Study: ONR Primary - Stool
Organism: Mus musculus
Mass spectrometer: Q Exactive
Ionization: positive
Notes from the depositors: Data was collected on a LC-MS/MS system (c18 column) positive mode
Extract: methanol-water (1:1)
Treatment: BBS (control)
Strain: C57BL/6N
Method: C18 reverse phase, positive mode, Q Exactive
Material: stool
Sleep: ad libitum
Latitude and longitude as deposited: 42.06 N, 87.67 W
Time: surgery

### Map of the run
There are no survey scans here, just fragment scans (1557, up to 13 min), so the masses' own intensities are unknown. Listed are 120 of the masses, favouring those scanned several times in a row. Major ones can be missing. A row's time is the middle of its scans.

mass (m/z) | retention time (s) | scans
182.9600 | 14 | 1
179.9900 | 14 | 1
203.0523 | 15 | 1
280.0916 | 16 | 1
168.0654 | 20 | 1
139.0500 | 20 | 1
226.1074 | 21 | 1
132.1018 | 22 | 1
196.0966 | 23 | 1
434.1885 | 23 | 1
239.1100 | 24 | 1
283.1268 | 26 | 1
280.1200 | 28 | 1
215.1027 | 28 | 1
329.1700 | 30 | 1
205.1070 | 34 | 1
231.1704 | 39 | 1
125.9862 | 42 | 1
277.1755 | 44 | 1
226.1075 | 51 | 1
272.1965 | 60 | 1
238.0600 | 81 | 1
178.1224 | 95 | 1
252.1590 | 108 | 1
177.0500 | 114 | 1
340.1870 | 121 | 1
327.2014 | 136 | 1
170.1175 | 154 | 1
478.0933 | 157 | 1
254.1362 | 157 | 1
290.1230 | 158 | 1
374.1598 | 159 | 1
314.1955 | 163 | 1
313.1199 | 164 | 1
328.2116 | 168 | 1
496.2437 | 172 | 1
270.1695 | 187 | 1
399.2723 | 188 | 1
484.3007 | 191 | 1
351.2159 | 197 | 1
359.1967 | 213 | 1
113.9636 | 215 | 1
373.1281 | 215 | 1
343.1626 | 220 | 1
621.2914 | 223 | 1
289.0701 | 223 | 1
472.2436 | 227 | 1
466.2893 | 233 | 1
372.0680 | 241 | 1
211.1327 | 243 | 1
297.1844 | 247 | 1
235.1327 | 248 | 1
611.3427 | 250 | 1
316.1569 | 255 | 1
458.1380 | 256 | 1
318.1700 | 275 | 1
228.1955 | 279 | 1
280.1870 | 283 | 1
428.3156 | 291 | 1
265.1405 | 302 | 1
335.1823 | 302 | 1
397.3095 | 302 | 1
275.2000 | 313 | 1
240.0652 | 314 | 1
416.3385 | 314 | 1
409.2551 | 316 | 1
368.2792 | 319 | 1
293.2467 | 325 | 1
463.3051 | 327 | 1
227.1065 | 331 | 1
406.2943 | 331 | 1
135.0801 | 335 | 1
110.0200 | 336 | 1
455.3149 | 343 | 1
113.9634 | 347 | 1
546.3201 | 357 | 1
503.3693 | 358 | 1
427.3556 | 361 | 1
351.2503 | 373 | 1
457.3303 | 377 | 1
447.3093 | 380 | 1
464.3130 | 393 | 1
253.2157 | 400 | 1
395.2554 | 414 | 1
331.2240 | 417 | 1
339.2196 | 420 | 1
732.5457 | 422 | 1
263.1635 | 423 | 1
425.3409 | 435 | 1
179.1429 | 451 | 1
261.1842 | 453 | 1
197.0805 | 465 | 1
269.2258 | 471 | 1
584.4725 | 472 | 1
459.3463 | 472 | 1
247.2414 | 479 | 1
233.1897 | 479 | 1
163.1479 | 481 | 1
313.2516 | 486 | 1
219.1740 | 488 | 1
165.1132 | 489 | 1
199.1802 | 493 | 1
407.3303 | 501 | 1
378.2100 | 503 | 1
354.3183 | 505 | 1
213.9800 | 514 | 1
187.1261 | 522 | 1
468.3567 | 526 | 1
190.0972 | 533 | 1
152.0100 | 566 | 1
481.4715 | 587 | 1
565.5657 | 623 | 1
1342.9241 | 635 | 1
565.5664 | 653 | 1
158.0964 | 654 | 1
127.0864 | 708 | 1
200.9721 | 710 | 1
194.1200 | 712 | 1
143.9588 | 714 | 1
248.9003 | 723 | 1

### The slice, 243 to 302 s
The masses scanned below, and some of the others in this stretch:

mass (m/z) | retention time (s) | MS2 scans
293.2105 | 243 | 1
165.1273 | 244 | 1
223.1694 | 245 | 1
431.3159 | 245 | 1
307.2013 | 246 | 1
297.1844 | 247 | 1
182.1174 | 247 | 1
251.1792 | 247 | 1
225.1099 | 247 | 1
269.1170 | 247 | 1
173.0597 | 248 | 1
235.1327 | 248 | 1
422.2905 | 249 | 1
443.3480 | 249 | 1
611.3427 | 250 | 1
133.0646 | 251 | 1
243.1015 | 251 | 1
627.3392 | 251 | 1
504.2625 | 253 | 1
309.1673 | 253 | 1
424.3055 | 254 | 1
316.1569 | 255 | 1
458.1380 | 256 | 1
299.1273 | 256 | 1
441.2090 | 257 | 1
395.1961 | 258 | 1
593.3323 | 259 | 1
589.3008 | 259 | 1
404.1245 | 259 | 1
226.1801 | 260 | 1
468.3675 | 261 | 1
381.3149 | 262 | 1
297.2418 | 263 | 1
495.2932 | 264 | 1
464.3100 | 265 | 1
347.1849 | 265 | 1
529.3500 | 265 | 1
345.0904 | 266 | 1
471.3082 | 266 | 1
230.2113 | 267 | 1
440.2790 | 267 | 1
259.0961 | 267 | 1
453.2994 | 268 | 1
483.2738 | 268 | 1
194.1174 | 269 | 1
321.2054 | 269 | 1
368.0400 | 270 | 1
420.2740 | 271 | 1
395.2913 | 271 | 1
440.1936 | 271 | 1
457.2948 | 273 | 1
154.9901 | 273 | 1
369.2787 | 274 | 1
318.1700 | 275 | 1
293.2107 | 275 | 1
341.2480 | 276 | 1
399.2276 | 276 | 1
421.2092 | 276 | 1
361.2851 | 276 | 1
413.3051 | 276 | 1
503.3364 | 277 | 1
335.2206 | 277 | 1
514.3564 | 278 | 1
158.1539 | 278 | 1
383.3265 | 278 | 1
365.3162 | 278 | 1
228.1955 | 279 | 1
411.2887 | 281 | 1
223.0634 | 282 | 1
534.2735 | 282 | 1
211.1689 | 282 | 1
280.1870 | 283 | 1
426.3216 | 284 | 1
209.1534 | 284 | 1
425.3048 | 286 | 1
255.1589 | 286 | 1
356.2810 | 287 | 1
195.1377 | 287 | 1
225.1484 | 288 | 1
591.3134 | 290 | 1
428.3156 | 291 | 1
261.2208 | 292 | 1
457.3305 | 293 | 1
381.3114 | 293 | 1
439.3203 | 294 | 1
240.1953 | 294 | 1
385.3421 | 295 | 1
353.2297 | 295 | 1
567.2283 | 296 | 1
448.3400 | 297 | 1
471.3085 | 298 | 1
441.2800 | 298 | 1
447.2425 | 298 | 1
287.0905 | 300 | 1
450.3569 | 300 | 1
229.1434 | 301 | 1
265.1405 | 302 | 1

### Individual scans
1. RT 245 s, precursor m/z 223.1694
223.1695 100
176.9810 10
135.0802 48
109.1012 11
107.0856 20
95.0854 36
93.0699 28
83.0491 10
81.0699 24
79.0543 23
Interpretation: Ion formula probably C14H23O2+. This scan alone may not settle the call.
Peak formulas, by exact mass:
223.1695 = C14H23O2+ precursor
135.0802 = C9H11O+ loss of C5H12O
109.1012 = C8H13+ loss of C6H10O2
107.0856 = C8H11+ loss of C6H12O2
95.0854 = C7H11+ loss of C7H12O2
93.0699 = C7H9+ loss of C7H14O2
83.0491 = C5H7O+ loss of C9H16O
81.0699 = C6H9+ loss of C8H14O2
79.0543 = C6H7+ loss of C8H16O2

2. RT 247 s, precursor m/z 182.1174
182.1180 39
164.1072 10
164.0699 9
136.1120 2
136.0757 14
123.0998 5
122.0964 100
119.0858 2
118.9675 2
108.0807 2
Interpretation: Composition C10H16NO2+; not identified further.
Peak formulas, by exact mass:
182.1180 = C10H16NO2+ precursor
164.1072 = C10H14NO+ loss of H2O
136.0757 = C8H10NO+ loss of C2H6O
122.0964 = C8H12N+ loss of C2H4O2

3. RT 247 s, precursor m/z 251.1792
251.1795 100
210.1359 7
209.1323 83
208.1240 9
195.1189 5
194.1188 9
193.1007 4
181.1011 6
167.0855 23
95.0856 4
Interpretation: Composition C19H23+; not identified further.
Peak formulas, by exact mass:
251.1795 = C19H23+ precursor
209.1323 = C16H17+ loss of C3H6
208.1240 = C16H16+•
193.1007 = C15H13+ loss of C4H10
181.1011 = C14H13+ loss of C5H10
167.0855 = C13H11+ loss of C6H12
95.0856 = C7H11+ loss of C12H12

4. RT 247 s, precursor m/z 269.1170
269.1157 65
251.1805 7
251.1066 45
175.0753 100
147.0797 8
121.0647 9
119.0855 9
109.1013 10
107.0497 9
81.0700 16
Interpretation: Composition C17H17O3+; not identified further.
Peak formulas, by exact mass:
269.1157 = C17H17O3+ precursor
251.1066 = C17H15O2+ loss of H2O
175.0753 = C11H11O2+ loss of C6H6O
147.0797 = C10H11O+ loss of C7H6O2
121.0647 = C8H9O+ loss of C9H8O2
119.0855 = C9H11+ loss of C8H6O3
107.0497 = C7H7O+ loss of C10H10O2
81.0700 = C6H9+ loss of C11H8O3

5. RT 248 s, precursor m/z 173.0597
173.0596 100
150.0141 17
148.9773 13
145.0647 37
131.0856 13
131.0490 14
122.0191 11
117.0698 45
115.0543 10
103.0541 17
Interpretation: Composition C11H9O2+; not identified further.
Peak formulas, by exact mass:
173.0596 = C11H9O2+ precursor
145.0647 = C10H9O+ loss of CO
131.0490 = C9H7O+ loss of C2H2O
117.0698 = C9H9+ loss of C2O2
115.0543 = C9H7+ loss of C2H2O2
103.0541 = C8H7+ loss of C3H2O2

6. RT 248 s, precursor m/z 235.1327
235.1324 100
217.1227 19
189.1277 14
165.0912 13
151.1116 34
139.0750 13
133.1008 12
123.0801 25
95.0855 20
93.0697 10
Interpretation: Composition C14H19O3+; not identified further.
Peak formulas, by exact mass:
235.1324 = C14H19O3+ precursor
217.1227 = C14H17O2+ loss of H2O
189.1277 = C13H17O+ loss of CH2O2
165.0912 = C10H13O2+ loss of C4H6O
151.1116 = C10H15O+ loss of C4H4O2
139.0750 = C8H11O2+ loss of C6H8O
133.1008 = C10H13+ loss of C4H6O3
123.0801 = C8H11O+ loss of C6H8O2
95.0855 = C7H11+ loss of C7H8O3
93.0697 = C7H9+ loss of C7H10O3

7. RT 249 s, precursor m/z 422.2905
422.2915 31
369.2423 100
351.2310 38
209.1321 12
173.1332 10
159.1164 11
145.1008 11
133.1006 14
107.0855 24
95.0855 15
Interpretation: Composition C24H40NO5+; not identified further.
Peak formulas, by exact mass:
422.2915 = C24H40NO5+ precursor
369.2423 = C24H33O3+ loss of 2 H2O + NH3
351.2310 = C24H31O2+
209.1321 = C16H17+
173.1332 = C13H17+
159.1164 = C12H15+
145.1008 = C11H13+
133.1006 = C10H13+
107.0855 = C8H11+
95.0855 = C7H11+

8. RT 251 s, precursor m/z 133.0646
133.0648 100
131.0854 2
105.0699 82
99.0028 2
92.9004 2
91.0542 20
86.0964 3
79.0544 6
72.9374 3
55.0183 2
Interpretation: Composition C9H9O+; not identified further.
Peak formulas, by exact mass:
133.0648 = C9H9O+ precursor
105.0699 = C8H9+ loss of CO
91.0542 = C7H7+ loss of C2H2O
79.0544 = C6H7+ loss of C3H2O

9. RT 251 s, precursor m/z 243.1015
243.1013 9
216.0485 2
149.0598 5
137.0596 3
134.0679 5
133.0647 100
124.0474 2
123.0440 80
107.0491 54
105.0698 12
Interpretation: C15H14O3, seen as [M+H]+. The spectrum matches Equol, Oc1ccc(C2COc3cc(O)ccc3C2)cc1 (MSI level 2).
Peak formulas, by exact mass:
243.1013 = C15H15O3+ precursor
149.0598 = C9H9O2+ loss of C6H6O
137.0596 = C8H9O2+ loss of C7H6O
133.0647 = C9H9O+ loss of C6H6O2
123.0440 = C7H7O2+ loss of C8H8O
107.0491 = C7H7O+ hydroxybenzyl
105.0698 = C8H9+ loss of C7H6O3

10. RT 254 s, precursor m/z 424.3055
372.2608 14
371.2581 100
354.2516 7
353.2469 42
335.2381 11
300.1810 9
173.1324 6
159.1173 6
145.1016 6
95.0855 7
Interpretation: Composition C24H42NO5+; not identified further.
Peak formulas, by exact mass:
371.2581 = C24H35O3+ loss of 2 H2O + NH3
353.2469 = C24H33O2+
335.2381 = C24H31O+
300.1810 = C15H26NO5+ loss of C9H16
173.1324 = C13H17+
159.1173 = C12H15+
145.1016 = C11H13+
95.0855 = C7H11+

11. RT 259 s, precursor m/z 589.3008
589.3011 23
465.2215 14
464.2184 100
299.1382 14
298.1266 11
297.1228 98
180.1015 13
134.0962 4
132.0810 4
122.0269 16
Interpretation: Ion C33H41N4O6+, likely [M+H]+ of C33H40N4O6; structure open.
Peak formulas, by exact mass:
589.3011 = C33H41N4O6+ precursor
464.2184 = C26H30N3O5+ loss of C7H11NO
299.1382 = C17H19N2O3+
297.1228 = C17H17N2O3+
180.1015 = C10H14NO2+
134.0962 = C9H12N+

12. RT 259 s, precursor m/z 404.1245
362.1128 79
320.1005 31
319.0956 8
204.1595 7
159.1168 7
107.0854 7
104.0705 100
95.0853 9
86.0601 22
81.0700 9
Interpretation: Low-mass fragments fit 159.1168 C12H15+, 107.0854 C8H11+, 104.0705 C4H10NO2+, 95.0853 C7H11+, 86.0601 C4H8NO+, 81.0700 C6H9+. Formula candidates: C17H23N3NaO5S+, score 0.17.

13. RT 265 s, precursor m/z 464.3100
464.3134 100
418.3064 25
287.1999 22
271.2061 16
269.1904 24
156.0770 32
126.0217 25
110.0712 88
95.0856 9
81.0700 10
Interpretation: Ion formula probably C25H42N3O5+. This scan alone may not settle the call.
Peak formulas, by exact mass:
464.3134 = C25H42N3O5+ precursor
418.3064 = C24H40N3O3+ loss of CH2O2
287.1999 = C19H27O2+ loss of C6H15N3O3
271.2061 = C19H27O+ loss of C6H15N3O4
269.1904 = C19H25O+ loss of C6H17N3O4
156.0770 = C6H10N3O2+
110.0712 = C5H8N3+
95.0856 = C7H11+
81.0700 = C6H9+

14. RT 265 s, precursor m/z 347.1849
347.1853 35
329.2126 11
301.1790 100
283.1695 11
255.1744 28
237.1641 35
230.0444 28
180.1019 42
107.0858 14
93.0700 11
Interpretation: Ion C20H27O5+, likely [M+H]+ of C20H26O5; structure open.
Peak formulas, by exact mass:
347.1853 = C20H27O5+ precursor
301.1790 = C19H25O3+ loss of CH2O2
283.1695 = C19H23O2+ loss of CH2O2 + H2O
255.1744 = C18H23O+ loss of C2H4O4
237.1641 = C18H21+ loss of C2H6O5
107.0858 = C8H11+
93.0700 = C7H9+

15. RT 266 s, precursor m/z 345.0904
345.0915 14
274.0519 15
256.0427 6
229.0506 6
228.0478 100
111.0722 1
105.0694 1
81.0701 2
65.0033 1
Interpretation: Ion C17H17N2O4S+, likely [M+H]+ of C17H16N2O4S; structure open. This scan alone may not settle the call.
Peak formulas, by exact mass:
345.0915 = C17H17N2O4S+ precursor
274.0519 = C14H12NO3S+ loss of C3H5NO
256.0427 = C14H10NO2S+ loss of C3H7NO2
228.0478 = C13H10NOS+ loss of C4H7NO3

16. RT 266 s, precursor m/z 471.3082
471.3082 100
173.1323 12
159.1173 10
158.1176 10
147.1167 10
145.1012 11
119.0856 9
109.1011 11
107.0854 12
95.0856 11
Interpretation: Low-mass fragments fit 173.1323 C13H17+, 159.1173 C12H15+, 158.1176 C8H16NO2+, 147.1167 C11H15+, 145.1012 C11H13+, 119.0856 C9H11+, 109.1011 C8H13+, 107.0854 C8H11+, 95.0856 C7H11+.

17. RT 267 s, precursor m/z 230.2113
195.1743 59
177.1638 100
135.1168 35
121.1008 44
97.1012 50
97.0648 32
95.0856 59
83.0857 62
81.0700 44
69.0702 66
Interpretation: Composition C13H28NO2+; not identified further. Likely class: Fatty Acyls.
Peak formulas, by exact mass:
195.1743 = C13H23O+ loss of H2O + NH3
177.1638 = C13H21+ loss of 2 H2O + NH3
135.1168 = C10H15+
121.1008 = C9H13+
97.1012 = C7H13+ loss of C6H15NO2
97.0648 = C6H9O+
95.0856 = C7H11+
83.0857 = C6H11+ loss of C7H17NO2
81.0700 = C6H9+
69.0702 = C5H9+ loss of C8H19NO2

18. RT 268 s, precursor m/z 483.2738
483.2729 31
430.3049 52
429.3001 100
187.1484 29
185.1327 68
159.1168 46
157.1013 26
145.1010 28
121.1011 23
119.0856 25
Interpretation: Composition C29H39O6+; not identified further.
Peak formulas, by exact mass:
483.2729 = C29H39O6+ precursor
187.1484 = C14H19+
185.1327 = C14H17+
159.1168 = C12H15+
157.1013 = C12H13+
145.1010 = C11H13+
121.1011 = C9H13+
119.0856 = C9H11+

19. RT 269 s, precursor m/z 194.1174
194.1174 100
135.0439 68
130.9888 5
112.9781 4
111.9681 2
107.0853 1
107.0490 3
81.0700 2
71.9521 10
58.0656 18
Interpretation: Ion C11H16NO2+, likely [M]+ of C11H16NO2; structure open.
Peak formulas, by exact mass:
194.1174 = C11H16NO2+ precursor
135.0439 = C8H7O2+ loss of C3H9N
107.0490 = C7H7O+ loss of C4H9NO
58.0656 = C3H8N+ loss of C8H8O2
Possible structures for C11H16NO2 [M]+ (probability):
(4-carboxyphenyl)methyl-trimethylazanium, C[N+](C)(C)Cc1ccc(C(=O)O)cc1 (48%)
(3-carboxyphenyl)methyl-trimethylazanium, C[N+](C)(C)Cc1cccc(C(=O)O)c1 (3%)
something else (49%)

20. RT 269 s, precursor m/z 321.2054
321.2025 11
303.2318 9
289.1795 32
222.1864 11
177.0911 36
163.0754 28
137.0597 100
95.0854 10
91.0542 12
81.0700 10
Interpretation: Composition C19H29O4+; not identified further.
Peak formulas, by exact mass:
321.2025 = C19H29O4+ precursor
289.1795 = C18H25O3+ loss of CH4O
177.0911 = C11H13O2+ loss of C8H16O2
163.0754 = C10H11O2+ loss of C9H18O2
137.0597 = C8H9O2+ loss of C11H20O2
95.0854 = C7H11+
91.0542 = C7H7+
81.0700 = C6H9+

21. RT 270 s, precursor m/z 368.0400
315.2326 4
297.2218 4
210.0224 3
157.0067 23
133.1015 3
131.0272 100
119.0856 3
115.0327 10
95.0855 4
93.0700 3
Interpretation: Unknown.

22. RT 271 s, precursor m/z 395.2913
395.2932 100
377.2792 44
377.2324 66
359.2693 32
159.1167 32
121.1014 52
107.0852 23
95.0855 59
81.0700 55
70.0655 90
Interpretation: Neutral losses: 2 H2O to 359.2693. Low-mass fragments fit 159.1167 C12H15+, 121.1014 C9H13+, 107.0852 C8H11+, 95.0855 C7H11+, 81.0700 C6H9+, 70.0655 C4H8N+.

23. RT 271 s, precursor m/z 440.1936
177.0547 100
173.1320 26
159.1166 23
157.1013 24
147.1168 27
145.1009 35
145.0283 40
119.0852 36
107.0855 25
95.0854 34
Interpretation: Low-mass fragments fit 173.1320 C13H17+, 159.1166 C12H15+, 157.1013 C12H13+, 147.1168 C11H15+, 145.1009 C11H13+, 119.0852 C9H11+, 107.0855 C8H11+, 95.0854 C7H11+. Formula candidates: C18H34NO9S+, score 0.27.

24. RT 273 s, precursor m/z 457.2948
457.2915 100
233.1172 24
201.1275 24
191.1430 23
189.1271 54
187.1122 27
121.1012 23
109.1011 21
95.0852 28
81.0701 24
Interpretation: Low-mass fragments fit 121.1012 C9H13+, 109.1011 C8H13+, 95.0852 C7H11+, 81.0701 C6H9+.

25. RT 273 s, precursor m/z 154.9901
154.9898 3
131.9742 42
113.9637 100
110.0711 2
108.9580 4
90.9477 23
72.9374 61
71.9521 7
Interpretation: Likely inorganic or metal-containing ion.

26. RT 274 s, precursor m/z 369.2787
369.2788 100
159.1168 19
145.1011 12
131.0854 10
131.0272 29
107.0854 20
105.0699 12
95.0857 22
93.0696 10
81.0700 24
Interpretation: Low-mass fragments fit 159.1168 C12H15+, 145.1011 C11H13+, 131.0854 C10H11+, 107.0854 C8H11+, 105.0699 C8H9+, 95.0857 C7H11+, 93.0696 C7H9+, 81.0700 C6H9+.

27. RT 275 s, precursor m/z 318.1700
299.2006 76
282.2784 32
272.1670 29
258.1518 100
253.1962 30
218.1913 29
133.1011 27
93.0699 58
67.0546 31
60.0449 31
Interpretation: Ion formula probably C18H24NO4+.
Peak formulas, by exact mass:
133.1011 = C10H13+ loss of C8H11NO4
93.0699 = C7H9+
67.0546 = C5H7+
60.0449 = C2H6NO+

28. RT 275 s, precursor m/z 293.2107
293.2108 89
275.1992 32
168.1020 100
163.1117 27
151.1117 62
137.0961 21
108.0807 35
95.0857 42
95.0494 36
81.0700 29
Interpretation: Composition C18H29O3+; not identified further.
Peak formulas, by exact mass:
293.2108 = C18H29O3+ precursor
275.1992 = C18H27O2+ loss of H2O
163.1117 = C11H15O+ loss of C7H14O2
151.1117 = C10H15O+ loss of C8H14O2
137.0961 = C9H13O+ loss of C9H16O2
95.0857 = C7H11+ loss of C11H18O3
95.0494 = C6H7O+ loss of C12H22O2
81.0700 = C6H9+

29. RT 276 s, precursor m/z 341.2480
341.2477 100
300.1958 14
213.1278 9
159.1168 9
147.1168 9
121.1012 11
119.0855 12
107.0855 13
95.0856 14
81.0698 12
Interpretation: Composition C23H33O2+; not identified further. This scan alone may not settle the call.
Peak formulas, by exact mass:
341.2477 = C23H33O2+ precursor
213.1278 = C15H17O+ loss of C8H16O
159.1168 = C12H15+ loss of C11H18O2
147.1168 = C11H15+ loss of C12H18O2
121.1012 = C9H13+
119.0855 = C9H11+
107.0855 = C8H11+
95.0856 = C7H11+
81.0698 = C6H9+
Possible structures (probability):
Nor-3k, 7a-COOH, CC(CC(=O)O)C1CCC2C3C(O)CC4CC(=O)CCC4(C)C3CCC12C as [M+H-2H2O]+ (29%)
CC(=O)OC1CCC2(C)C(CCC3C2CCC2(C)C(OC(C)=O)CCC32)C1 as [M+H-2H2O]+ (8%)
CC(=O)OC1CCC2(C)C(CCC3C4=CCC(C(C)=O)C4(C)CCC32)C1 as [M+H-H2O]+ (7%)
CC(=O)OC1CCC2C3CCC4CC(CC(=O)O)CCC4(C)C3CCC12C as [M+H-2H2O]+ (3%)
something else (53%)

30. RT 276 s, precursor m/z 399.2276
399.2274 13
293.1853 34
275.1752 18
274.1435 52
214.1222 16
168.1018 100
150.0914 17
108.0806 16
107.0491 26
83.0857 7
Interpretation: Ion C23H31N2O4+, likely [M+H]+ of C23H30N2O4; structure open.
Peak formulas, by exact mass:
399.2274 = C23H31N2O4+ precursor
293.1853 = C16H25N2O3+ loss of C7H6O
275.1752 = C16H23N2O2+ loss of C7H8O2
274.1435 = C16H20NO3+ loss of C7H11NO
214.1222 = C14H16NO+ loss of C9H15NO3
168.1018 = C9H14NO2+
150.0914 = C9H12NO+
108.0806 = C7H10N+
107.0491 = C7H7O+
83.0857 = C6H11+

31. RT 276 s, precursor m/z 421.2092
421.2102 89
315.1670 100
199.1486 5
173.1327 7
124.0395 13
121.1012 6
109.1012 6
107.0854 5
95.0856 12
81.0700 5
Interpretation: Comes out with scan 30, and the two masses fit one molecule, C23H30N2O4, as [M+H]+ there and [M+Na]+ here. So this ion is probably C23H30N2NaO4+.
Peak formulas, by exact mass:
421.2102 = C23H30N2NaO4+ precursor
315.1670 = C16H24N2NaO3+ loss of C7H6O
199.1486 = C15H19+
173.1327 = C13H17+
124.0395 = C6H6NO2+
121.1012 = C9H13+
109.1012 = C8H13+
107.0854 = C8H11+
95.0856 = C7H11+
81.0700 = C6H9+

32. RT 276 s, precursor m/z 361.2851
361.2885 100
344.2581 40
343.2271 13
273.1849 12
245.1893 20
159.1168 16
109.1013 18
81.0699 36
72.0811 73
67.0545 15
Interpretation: Neutral losses: NH3 to 344.2581. Formula candidates: C22H37N2O2+, score 0.90. The first would be C22H36N2O2 as [M+H]+. If C22H37N2O2+: assigned product ions: 344.2581 C22H34NO2+, 273.1849 C18H25O2+, 245.1893 C17H25O+, 159.1168 C12H15+, 109.1013 C8H13+, 81.0699 C6H9+, 72.0811 C4H10N+, 67.0545 C5H7+. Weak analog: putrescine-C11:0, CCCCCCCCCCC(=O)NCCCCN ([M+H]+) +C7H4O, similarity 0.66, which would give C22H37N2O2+.

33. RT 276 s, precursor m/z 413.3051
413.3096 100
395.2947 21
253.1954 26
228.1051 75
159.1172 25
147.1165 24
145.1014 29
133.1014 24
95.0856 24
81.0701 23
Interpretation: Neutral losses: H2O to 395.2947. Low-mass fragments fit 159.1172 C12H15+, 147.1165 C11H15+, 145.1014 C11H13+, 133.1014 C10H13+, 95.0856 C7H11+, 81.0701 C6H9+.

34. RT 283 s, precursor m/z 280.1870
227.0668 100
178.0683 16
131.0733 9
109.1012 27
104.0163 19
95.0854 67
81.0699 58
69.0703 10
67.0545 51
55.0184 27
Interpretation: Low-mass fragments fit 109.1012 C8H13+, 95.0854 C7H11+, 81.0699 C6H9+, 69.0703 C5H9+, 67.0545 C5H7+, 55.0184 C3H3O+.

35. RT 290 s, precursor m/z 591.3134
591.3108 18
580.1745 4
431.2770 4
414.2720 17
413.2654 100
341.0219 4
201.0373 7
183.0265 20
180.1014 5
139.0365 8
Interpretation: Ion C30H48NaO10+, likely [M+Na]+ of C30H48O10; structure open.
Peak formulas, by exact mass:
591.3108 = C30H48NaO10+ precursor
414.2720 = C24H39NaO4+•
413.2654 = C24H38NaO4+ loss of C6H10O6
201.0373 = C6H10NaO6+
183.0265 = C6H8NaO5+
139.0365 = C5H8NaO3+

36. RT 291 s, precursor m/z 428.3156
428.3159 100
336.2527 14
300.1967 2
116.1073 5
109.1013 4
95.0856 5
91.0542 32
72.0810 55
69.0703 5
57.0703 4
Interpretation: Composition C27H42NO3+; not identified further.
Peak formulas, by exact mass:
428.3159 = C27H42NO3+ precursor
336.2527 = C20H34NO3+ loss of C7H8
300.1967 = C19H26NO2+ loss of C8H16O
116.1073 = C6H14NO+
109.1013 = C8H13+
95.0856 = C7H11+
91.0542 = C7H7+
72.0810 = C4H10N+
69.0703 = C5H9+
57.0703 = C4H9+

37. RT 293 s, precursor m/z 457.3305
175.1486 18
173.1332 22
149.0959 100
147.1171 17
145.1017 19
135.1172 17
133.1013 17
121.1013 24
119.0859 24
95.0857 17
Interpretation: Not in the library, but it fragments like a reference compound (COC(=O)C1(C)CCC2(C)CCC3(C)C(=C2C1)CC(=O)C1C2(C)CCC(=O)C(C)(C)C2CCC13C) offset by -26.0157 = -C2H2. (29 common, 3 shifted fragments) Formula C29H44O4, [M+H]+. Reads as C2H2 fewer. The formula is firmer than the structure.
Peak formulas, by exact mass:
175.1486 = C13H19+
173.1332 = C13H17+
149.0959 = C10H13O+
147.1171 = C11H15+
145.1017 = C11H13+
135.1172 = C10H15+
133.1013 = C10H13+
121.1013 = C9H13+
119.0859 = C9H11+
95.0857 = C7H11+

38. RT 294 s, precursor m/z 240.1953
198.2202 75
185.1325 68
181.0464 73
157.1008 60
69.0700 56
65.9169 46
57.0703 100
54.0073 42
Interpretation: Ion formula probably C14H26NO2+.

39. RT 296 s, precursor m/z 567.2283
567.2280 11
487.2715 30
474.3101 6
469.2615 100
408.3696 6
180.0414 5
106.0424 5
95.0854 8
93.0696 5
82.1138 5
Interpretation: Neutral losses: SO3 to 487.2715. Low-mass fragments fit 95.0854 C7H11+.

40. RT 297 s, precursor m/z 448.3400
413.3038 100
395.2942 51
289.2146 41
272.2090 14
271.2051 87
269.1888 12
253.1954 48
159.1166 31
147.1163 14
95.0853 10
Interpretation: Ion C27H46NO4+, likely [M+NH4]+ of C27H42O4; structure open.
Peak formulas, by exact mass:
413.3038 = C27H41O3+ loss of H2O + NH3
395.2942 = C27H39O2+ loss of 2 H2O + NH3
271.2051 = C19H27O+ loss of C8H19NO3
159.1166 = C12H15+
147.1163 = C11H15+
95.0853 = C7H11+

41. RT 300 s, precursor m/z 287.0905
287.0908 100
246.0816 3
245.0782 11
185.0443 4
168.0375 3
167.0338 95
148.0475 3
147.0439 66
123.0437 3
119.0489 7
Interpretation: Neutral formula C16H14O5 ([M+H]+); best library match Sakuranetin, SMILES COc1cc(O)c2c(c1)OC(c1ccc(O)cc1)CC2=O.
Peak formulas, by exact mass:
287.0908 = C16H15O5+ precursor
167.0338 = C8H7O4+ loss of C8H8O
147.0439 = C9H7O2+ loss of C7H8O3
123.0437 = C7H7O2+ loss of C9H8O3
119.0489 = C8H7O+ loss of C8H8O4

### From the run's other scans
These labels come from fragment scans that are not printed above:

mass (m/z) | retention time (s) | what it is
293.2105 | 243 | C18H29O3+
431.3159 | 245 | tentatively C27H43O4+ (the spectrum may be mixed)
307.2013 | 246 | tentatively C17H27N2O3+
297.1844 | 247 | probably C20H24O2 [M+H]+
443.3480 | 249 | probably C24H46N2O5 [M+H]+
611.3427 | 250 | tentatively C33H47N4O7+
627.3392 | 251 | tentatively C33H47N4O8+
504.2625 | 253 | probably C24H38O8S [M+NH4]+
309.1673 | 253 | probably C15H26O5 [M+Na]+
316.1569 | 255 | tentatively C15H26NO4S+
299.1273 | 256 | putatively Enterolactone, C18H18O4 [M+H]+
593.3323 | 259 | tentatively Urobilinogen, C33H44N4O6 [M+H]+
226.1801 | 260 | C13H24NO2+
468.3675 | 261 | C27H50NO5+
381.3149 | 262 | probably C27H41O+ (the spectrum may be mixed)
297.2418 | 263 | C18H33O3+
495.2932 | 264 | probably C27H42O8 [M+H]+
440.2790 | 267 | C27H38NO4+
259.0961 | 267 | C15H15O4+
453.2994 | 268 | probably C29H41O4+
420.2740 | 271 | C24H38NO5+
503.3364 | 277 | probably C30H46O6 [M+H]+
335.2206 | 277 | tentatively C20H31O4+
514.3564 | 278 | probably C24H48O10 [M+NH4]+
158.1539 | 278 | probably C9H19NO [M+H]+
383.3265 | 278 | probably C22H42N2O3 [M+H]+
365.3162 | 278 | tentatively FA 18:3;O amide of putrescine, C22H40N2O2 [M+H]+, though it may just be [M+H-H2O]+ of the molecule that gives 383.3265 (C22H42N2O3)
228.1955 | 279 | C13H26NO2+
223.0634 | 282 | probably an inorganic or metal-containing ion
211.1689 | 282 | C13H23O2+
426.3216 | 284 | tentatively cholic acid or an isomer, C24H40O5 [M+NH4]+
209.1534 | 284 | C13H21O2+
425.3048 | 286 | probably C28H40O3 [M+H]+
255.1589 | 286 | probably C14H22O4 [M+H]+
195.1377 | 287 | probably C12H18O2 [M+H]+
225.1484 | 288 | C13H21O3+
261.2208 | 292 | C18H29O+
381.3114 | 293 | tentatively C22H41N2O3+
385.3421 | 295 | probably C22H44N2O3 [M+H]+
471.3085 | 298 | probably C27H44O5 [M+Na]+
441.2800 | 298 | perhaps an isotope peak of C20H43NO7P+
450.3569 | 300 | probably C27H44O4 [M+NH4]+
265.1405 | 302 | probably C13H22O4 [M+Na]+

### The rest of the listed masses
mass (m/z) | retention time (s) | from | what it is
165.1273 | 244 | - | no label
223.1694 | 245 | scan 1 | tentatively C14H23O2+
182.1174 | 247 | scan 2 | C10H16NO2+
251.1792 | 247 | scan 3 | C19H23+
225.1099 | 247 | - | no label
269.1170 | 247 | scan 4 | C17H17O3+
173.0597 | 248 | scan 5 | C11H9O2+
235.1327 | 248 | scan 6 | C14H19O3+
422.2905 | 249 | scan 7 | C24H40NO5+
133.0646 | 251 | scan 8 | C9H9O+
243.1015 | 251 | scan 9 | putatively Equol, C15H14O3 [M+H]+
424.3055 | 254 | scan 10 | C24H42NO5+
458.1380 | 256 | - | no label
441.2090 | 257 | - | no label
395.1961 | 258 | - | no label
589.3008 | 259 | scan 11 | probably C33H40N4O6 [M+H]+
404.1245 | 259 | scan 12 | no label
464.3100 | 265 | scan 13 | tentatively C25H42N3O5+
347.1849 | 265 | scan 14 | probably C20H26O5 [M+H]+
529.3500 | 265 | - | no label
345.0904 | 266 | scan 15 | probably C17H16N2O4S [M+H]+
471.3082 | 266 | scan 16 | no label
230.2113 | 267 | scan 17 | C13H28NO2+
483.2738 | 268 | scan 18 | C29H39O6+
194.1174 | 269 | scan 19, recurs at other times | probably C11H16NO2 [M]+ (perhaps background, or a peak's tail)
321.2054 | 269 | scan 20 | C19H29O4+
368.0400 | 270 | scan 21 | no label
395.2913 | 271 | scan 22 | no label
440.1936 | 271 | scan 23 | no label
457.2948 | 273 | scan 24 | no label
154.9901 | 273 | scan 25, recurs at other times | probably an inorganic or metal-containing ion (perhaps background, or a peak's tail)
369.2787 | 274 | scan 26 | no label
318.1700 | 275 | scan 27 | tentatively C18H24NO4+
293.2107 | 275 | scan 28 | C18H29O3+
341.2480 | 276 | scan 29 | probably C23H33O2+
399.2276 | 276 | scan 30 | probably C23H30N2O4 [M+H]+
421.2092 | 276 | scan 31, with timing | probably [M+Na]+ of the molecule that gives 399.2276 (C23H30N2O4)
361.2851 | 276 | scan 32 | no label
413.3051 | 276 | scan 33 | no label
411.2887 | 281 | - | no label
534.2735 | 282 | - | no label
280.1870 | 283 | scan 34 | no label
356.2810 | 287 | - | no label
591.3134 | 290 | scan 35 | probably C30H48O10 [M+Na]+
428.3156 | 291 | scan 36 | C27H42NO3+
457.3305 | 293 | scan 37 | probably C29H44O4 [M+H]+
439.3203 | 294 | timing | probably [M+H-H2O]+ of the molecule that gives 457.3305 (C29H44O4)
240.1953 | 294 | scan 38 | tentatively C14H26NO2+
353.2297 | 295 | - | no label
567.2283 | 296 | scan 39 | no label
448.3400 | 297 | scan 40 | probably C27H42O4 [M+NH4]+
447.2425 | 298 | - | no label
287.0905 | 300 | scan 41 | putatively Sakuranetin, C16H14O5 [M+H]+
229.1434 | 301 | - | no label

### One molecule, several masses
- At 276 s, 2 masses probably come from one molecule, C23H30N2O4: 399.2276 [M+H]+ and 421.2092 [M+Na]+.
- At 293 s, 2 masses probably come from one molecule, C29H44O4: 457.3305 [M+H]+ and 439.3203 [M+H-H2O]+.